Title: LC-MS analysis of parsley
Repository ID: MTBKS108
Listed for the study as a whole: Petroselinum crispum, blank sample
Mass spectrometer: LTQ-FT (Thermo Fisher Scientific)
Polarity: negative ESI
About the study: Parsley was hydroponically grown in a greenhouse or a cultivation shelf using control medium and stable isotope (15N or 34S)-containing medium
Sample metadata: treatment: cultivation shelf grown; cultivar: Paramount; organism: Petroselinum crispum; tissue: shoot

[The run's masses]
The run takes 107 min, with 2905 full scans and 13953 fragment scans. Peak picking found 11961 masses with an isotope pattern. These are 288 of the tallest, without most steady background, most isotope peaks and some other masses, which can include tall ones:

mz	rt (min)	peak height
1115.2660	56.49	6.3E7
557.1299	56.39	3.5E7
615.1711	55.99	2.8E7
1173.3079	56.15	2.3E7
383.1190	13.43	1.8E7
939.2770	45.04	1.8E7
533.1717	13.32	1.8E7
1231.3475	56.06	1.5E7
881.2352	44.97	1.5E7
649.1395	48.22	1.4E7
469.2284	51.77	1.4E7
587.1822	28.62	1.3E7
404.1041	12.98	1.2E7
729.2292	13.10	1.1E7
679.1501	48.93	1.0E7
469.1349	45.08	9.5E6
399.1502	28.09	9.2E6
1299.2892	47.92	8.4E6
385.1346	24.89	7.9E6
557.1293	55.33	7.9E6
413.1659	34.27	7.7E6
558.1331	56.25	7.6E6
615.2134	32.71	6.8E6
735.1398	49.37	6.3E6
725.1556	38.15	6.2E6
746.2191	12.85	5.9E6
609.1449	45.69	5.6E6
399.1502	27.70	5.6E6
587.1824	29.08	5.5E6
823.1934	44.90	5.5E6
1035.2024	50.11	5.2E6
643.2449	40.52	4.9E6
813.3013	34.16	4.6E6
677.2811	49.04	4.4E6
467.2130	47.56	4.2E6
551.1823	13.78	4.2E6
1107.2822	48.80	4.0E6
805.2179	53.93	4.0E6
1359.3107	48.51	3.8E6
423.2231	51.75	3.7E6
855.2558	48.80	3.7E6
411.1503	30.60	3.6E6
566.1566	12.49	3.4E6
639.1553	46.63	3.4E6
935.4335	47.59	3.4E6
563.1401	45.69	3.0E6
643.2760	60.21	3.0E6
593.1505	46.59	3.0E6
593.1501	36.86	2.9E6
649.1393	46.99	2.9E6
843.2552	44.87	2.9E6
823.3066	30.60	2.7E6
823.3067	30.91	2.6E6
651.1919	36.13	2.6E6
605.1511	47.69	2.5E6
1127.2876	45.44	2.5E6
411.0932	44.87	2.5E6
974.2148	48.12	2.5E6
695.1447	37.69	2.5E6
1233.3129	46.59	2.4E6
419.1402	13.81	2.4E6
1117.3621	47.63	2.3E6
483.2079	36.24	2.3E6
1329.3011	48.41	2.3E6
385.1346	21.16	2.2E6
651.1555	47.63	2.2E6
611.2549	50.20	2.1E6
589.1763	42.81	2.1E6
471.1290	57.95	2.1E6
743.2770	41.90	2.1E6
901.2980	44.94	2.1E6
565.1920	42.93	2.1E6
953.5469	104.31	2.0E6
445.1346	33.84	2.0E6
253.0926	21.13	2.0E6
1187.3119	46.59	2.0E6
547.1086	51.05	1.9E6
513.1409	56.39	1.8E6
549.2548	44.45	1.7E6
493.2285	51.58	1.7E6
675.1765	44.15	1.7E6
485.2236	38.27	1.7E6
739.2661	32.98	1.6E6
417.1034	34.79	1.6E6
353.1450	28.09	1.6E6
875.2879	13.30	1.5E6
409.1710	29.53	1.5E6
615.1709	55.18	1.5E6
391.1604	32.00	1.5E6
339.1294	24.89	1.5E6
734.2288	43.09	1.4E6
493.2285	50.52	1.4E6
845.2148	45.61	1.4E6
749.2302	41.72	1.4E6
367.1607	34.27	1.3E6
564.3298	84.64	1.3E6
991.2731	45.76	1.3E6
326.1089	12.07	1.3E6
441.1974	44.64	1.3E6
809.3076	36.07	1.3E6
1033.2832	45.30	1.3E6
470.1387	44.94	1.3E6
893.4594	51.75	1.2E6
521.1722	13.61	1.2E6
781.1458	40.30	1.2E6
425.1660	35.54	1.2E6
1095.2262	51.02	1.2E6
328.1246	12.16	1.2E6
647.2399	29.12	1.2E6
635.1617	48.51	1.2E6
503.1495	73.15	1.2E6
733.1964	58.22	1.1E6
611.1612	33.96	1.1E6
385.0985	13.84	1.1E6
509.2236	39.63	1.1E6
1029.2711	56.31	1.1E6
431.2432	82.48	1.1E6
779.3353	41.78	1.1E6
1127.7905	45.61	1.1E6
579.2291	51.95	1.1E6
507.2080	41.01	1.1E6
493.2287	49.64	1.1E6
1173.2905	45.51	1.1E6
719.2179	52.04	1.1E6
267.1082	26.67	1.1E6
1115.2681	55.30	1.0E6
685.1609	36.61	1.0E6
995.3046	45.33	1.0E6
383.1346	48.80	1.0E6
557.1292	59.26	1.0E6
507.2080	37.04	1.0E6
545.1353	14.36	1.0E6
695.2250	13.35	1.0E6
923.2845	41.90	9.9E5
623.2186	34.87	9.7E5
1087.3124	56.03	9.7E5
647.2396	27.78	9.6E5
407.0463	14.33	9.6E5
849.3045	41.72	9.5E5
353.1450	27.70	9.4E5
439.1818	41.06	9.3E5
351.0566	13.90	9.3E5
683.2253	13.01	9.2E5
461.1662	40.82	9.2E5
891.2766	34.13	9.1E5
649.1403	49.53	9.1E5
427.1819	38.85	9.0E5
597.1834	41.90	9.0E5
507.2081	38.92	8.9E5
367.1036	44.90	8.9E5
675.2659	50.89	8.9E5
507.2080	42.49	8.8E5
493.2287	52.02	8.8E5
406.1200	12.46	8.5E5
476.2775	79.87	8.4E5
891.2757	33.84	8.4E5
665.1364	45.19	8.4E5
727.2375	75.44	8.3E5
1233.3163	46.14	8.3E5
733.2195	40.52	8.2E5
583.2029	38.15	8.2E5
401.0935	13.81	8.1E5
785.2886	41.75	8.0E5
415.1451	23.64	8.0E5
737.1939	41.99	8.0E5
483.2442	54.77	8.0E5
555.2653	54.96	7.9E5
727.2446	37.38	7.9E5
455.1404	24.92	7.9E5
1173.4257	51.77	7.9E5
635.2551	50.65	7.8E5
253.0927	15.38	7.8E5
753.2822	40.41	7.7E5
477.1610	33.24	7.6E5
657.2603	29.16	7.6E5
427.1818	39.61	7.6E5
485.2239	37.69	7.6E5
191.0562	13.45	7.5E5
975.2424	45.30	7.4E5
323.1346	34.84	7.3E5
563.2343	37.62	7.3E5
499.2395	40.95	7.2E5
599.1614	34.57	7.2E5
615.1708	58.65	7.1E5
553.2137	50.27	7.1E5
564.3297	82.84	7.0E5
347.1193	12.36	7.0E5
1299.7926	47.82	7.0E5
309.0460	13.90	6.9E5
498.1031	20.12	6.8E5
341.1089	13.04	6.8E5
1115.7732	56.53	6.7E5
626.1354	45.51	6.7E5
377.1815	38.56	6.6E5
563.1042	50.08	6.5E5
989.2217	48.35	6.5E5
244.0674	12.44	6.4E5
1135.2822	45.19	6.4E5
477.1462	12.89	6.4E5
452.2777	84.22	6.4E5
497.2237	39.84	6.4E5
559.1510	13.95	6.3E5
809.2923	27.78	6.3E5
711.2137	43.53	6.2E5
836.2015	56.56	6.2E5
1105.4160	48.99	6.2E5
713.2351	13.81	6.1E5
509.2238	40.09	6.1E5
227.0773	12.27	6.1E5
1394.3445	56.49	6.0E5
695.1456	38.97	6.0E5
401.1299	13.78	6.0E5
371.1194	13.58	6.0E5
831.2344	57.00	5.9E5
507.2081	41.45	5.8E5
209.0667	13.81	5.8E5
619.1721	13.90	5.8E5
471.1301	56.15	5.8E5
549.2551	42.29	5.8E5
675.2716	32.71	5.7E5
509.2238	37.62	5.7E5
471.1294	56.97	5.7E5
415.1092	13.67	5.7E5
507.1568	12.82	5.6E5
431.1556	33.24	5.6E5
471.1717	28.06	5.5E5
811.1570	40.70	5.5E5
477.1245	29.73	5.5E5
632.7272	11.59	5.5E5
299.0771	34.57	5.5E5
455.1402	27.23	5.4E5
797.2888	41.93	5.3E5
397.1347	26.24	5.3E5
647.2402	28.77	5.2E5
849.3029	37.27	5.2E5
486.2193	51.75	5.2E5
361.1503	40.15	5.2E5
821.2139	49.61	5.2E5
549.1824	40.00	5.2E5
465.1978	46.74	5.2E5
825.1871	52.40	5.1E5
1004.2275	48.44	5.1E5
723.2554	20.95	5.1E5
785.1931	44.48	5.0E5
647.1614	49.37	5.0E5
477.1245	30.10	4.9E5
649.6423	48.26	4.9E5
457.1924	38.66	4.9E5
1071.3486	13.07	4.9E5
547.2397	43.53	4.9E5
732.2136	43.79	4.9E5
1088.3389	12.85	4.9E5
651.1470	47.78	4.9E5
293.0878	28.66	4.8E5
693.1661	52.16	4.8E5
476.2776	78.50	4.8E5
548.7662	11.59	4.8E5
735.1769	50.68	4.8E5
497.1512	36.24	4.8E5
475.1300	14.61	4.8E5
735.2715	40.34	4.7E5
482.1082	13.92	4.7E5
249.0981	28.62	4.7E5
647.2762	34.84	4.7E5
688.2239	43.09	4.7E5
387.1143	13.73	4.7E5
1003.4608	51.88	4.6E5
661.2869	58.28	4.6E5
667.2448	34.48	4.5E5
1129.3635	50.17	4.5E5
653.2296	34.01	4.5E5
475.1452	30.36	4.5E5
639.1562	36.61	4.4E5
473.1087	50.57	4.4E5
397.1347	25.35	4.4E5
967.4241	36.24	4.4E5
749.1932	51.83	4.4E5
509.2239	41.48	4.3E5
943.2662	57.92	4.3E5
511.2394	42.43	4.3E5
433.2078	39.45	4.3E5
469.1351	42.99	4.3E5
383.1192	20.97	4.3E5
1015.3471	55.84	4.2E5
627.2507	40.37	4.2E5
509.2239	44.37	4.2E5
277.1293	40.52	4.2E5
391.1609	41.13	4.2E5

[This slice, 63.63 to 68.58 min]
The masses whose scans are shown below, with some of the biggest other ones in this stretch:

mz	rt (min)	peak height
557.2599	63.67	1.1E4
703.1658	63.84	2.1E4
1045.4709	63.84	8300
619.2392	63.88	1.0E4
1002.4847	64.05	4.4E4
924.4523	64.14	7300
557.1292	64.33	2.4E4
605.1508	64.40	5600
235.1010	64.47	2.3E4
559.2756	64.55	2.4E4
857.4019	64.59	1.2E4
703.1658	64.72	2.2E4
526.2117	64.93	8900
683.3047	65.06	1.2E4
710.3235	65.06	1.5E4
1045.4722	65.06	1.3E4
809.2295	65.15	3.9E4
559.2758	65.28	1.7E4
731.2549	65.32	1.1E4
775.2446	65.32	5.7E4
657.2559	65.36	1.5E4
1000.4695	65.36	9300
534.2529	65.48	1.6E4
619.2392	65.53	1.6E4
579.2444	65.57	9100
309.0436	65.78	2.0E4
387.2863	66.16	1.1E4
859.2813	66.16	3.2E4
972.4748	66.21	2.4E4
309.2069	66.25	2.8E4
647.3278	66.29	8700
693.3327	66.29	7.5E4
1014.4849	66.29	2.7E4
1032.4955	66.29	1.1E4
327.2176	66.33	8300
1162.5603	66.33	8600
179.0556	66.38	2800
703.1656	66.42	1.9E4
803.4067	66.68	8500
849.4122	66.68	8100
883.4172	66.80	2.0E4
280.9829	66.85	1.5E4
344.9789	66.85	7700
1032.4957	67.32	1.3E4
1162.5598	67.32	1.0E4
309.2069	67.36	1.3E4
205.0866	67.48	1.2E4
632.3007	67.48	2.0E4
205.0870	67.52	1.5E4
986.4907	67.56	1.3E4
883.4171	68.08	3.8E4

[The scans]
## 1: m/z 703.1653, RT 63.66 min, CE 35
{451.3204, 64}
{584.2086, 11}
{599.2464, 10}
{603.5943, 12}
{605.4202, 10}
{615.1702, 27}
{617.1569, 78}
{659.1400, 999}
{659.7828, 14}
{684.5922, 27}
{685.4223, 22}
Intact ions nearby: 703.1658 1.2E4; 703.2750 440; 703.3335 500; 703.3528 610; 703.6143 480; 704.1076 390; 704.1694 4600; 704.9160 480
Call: Candidate ion formulas, none certain: C28H35N2O17S- 0.49. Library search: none.

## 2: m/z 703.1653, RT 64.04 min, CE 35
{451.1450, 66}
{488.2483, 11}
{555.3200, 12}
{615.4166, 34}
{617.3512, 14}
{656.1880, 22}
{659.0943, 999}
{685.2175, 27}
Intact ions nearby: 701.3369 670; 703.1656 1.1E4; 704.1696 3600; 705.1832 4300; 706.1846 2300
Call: Tentative composition C36H31O15-. A better scan would help confirm this. Much of the strong signal is not assigned to this ion.

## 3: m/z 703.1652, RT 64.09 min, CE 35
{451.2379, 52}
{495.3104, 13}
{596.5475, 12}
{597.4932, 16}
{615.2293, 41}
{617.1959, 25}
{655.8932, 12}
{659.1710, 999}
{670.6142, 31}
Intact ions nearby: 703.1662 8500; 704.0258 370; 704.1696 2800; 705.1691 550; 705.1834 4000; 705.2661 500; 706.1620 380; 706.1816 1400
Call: Tentative composition C36H31O15-. A better scan would help confirm this.

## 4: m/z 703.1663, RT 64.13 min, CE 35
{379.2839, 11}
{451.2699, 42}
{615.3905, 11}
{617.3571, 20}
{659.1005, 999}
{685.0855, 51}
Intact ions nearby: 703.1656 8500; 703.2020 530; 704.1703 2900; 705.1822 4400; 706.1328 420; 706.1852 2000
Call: Tentative composition C36H31O15-. A better scan would help confirm this.

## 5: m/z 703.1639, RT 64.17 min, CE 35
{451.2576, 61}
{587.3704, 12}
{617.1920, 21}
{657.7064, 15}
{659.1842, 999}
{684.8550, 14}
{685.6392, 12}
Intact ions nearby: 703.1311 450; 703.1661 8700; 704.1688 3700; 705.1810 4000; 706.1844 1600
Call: Tentative composition C36H31O15-. A better scan would help confirm this.

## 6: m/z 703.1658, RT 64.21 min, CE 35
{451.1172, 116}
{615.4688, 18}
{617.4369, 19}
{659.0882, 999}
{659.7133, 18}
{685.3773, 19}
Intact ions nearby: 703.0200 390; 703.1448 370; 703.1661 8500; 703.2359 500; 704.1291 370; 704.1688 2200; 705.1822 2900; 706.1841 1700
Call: Tentative composition C36H31O15-. A better scan would help confirm this. Much of the strong signal is not assigned to this ion.

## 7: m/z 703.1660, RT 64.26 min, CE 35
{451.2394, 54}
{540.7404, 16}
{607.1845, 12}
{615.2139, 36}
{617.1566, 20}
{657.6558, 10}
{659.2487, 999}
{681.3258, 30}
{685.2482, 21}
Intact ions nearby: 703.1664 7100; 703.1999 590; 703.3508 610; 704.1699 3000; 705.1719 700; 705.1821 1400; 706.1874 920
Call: Tentative composition C36H31O15-. A better scan would help confirm this. Much of the strong signal is not assigned to this ion.

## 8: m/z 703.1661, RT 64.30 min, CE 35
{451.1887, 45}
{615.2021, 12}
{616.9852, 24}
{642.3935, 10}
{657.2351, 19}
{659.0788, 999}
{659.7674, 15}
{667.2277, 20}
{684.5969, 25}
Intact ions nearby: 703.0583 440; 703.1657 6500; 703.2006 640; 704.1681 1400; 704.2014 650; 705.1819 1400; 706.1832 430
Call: Tentative composition C36H31O15-. A better scan would help confirm this. Much of the strong signal is not assigned to this ion.

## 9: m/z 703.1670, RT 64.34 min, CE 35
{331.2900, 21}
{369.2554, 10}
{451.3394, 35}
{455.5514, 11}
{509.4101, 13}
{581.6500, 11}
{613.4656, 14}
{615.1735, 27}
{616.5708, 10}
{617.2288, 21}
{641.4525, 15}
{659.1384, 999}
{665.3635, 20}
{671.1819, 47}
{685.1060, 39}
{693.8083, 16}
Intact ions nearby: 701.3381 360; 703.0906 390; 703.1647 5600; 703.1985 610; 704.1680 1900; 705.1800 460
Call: Tentative composition C36H31O15-. A better scan would help confirm this. Estimated probability 0.72.
Fragment ions: m/z 659.1384 C34H27O14- (loss of C2H4O)

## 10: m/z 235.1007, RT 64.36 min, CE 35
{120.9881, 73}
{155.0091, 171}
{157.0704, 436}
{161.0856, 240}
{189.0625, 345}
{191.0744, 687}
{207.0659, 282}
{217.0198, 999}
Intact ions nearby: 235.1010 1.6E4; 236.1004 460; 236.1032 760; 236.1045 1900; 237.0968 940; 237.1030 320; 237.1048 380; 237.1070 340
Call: Tentative composition C10H19O4S-. A better scan would help confirm this.

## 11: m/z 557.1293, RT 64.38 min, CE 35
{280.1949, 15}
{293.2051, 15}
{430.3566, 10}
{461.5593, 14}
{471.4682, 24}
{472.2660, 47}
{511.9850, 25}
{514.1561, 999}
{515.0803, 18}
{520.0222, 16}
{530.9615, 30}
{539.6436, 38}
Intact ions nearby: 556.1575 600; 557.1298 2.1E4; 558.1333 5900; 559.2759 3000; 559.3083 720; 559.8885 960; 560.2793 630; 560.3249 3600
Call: Candidate ion formulas, none certain: C20H30O16P- 0.15. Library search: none.

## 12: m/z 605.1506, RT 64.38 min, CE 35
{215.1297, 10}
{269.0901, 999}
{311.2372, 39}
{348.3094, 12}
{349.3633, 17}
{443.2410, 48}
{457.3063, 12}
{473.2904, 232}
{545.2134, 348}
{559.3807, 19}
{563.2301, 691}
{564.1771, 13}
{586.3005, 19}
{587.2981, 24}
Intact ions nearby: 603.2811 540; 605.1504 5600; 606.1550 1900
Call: Tentative composition C28H29O15-. A better scan would help confirm this. Much of the strong signal is not assigned to this ion.

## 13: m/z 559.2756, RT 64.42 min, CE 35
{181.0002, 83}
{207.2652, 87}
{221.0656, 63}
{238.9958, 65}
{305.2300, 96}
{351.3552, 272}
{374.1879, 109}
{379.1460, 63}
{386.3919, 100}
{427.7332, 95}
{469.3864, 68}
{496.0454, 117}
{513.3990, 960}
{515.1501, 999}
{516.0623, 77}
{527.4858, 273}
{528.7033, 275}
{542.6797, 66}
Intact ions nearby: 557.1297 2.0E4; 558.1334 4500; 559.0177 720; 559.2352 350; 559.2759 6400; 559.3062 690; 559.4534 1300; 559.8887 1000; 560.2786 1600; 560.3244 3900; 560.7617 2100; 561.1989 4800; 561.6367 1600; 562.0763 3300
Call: Tentative composition C27H43O12-. Much of the strong signal is not assigned to this ion.

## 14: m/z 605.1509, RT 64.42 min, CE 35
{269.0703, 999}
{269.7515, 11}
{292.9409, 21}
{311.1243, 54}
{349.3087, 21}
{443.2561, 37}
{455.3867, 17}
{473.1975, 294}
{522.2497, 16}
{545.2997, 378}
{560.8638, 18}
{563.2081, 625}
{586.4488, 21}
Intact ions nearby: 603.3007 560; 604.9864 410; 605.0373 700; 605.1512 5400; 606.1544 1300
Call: Tentative composition C28H29O15-. A better scan would help confirm this. Much of the strong signal is not assigned to this ion.

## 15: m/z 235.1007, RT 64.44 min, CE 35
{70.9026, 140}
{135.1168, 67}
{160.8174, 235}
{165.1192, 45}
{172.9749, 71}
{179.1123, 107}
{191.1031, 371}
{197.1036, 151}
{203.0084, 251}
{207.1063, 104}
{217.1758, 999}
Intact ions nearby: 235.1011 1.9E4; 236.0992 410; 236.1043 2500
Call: Tentative composition C10H19O4S-. A better scan would help confirm this. Much of the strong signal is not assigned to this ion.

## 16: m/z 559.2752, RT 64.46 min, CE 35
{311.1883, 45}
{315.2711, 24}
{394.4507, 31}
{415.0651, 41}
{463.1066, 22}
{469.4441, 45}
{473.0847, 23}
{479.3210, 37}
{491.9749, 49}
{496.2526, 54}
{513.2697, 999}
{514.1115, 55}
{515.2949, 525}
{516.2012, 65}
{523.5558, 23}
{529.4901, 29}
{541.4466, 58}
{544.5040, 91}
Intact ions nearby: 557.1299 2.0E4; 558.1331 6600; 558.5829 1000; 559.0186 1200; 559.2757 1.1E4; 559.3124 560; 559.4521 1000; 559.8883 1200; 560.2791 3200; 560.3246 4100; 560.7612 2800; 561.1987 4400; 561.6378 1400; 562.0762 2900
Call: Tentative composition C27H43O12-. Estimated probability 0.79.
Fragment ions: m/z 513.2697 C26H41O10- (loss of CH2O2)

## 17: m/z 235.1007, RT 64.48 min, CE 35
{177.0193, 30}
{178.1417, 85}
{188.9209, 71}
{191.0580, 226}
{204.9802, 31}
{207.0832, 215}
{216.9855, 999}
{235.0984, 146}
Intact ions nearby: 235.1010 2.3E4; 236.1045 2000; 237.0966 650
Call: Tentative composition C10H19O4S-. A better scan would help confirm this. Much of the strong signal is not assigned to this ion.

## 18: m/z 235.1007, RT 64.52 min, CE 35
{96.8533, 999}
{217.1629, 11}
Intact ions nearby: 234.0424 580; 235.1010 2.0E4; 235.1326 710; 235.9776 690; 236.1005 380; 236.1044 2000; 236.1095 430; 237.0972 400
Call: Tentative composition C10H19O4S-. A better scan would help confirm this. Much of the strong signal is not assigned to this ion.

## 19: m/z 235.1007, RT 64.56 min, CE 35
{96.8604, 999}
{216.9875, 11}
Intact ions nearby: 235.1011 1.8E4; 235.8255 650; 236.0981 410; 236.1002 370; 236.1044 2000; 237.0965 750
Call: Tentative composition C10H19O4S-. A better scan would help confirm this. Much of the strong signal is not assigned to this ion.

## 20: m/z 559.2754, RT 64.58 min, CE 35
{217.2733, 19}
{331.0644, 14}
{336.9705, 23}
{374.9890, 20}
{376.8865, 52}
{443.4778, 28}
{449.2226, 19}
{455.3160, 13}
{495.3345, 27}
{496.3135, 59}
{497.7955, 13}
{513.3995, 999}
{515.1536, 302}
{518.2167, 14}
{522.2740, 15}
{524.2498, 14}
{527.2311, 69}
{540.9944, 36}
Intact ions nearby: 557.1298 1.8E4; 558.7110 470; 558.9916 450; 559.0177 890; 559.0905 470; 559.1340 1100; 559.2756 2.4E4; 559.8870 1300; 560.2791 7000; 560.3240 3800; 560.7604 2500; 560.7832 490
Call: Tentative composition C27H43O12-. A better scan would help confirm this. Much of the strong signal is not assigned to this ion.

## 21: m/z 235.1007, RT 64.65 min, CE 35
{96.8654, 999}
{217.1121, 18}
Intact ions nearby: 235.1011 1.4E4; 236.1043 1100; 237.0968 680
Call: Tentative composition C10H19O4S-. A better scan would help confirm this. Much of the strong signal is not assigned to this ion.

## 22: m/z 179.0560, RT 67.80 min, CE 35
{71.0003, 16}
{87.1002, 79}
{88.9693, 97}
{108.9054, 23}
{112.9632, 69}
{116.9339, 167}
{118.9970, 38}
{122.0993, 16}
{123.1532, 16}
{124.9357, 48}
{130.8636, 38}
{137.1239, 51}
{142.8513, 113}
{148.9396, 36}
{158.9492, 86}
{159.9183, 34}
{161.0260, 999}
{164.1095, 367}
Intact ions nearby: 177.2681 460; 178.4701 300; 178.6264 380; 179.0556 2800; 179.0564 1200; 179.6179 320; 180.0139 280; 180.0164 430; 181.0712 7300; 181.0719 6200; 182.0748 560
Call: Tentative composition C6H11O6-. Much of the strong signal is not assigned to this ion.

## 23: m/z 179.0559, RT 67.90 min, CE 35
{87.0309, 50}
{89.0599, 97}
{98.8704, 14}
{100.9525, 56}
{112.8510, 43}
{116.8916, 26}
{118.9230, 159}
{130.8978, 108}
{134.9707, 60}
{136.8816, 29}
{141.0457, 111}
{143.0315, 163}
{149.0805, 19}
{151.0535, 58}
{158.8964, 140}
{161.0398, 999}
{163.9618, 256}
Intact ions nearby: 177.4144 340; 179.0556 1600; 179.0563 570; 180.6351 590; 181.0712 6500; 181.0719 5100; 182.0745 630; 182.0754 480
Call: Tentative composition C6H11O6-. Much of the strong signal is not assigned to this ion.

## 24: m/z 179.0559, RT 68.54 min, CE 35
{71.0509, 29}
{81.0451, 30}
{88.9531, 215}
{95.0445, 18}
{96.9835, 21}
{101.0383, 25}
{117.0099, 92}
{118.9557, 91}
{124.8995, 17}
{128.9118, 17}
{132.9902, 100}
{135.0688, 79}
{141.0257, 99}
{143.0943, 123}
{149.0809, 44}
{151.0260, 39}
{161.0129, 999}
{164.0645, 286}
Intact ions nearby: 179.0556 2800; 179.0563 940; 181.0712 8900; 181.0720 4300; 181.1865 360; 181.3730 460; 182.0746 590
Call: Tentative composition C6H11O6-. A better scan would help confirm this. Much of the strong signal is not assigned to this ion.

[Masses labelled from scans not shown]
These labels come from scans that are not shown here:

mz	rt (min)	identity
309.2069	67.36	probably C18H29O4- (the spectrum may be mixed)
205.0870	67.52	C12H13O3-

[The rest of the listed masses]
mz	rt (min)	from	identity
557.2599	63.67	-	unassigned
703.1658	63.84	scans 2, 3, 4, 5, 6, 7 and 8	tentatively C36H31O15- (the spectrum may be mixed)
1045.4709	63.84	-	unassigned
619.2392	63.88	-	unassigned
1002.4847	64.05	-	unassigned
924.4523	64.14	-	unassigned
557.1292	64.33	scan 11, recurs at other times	unassigned (perhaps background, or a peak's tail)
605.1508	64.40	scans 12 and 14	tentatively C28H29O15- (the spectrum may be mixed)
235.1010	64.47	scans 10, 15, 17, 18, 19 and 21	tentatively C10H19O4S-
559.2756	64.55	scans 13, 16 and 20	tentatively C27H43O12- (the spectrum may be mixed)
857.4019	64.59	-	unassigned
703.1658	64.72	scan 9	tentatively C36H31O15-
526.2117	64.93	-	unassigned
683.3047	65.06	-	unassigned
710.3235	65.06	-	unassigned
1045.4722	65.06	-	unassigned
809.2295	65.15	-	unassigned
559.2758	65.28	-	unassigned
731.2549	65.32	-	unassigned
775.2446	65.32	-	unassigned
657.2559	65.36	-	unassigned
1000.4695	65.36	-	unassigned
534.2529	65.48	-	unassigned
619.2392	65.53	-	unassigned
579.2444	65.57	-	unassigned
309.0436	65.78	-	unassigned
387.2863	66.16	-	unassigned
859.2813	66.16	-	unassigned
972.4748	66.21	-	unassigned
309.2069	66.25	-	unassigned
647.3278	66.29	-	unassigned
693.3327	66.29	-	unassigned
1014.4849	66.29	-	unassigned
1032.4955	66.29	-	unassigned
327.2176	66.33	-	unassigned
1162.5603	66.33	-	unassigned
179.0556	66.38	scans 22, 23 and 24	tentatively C6H11O6- (the spectrum may be mixed)
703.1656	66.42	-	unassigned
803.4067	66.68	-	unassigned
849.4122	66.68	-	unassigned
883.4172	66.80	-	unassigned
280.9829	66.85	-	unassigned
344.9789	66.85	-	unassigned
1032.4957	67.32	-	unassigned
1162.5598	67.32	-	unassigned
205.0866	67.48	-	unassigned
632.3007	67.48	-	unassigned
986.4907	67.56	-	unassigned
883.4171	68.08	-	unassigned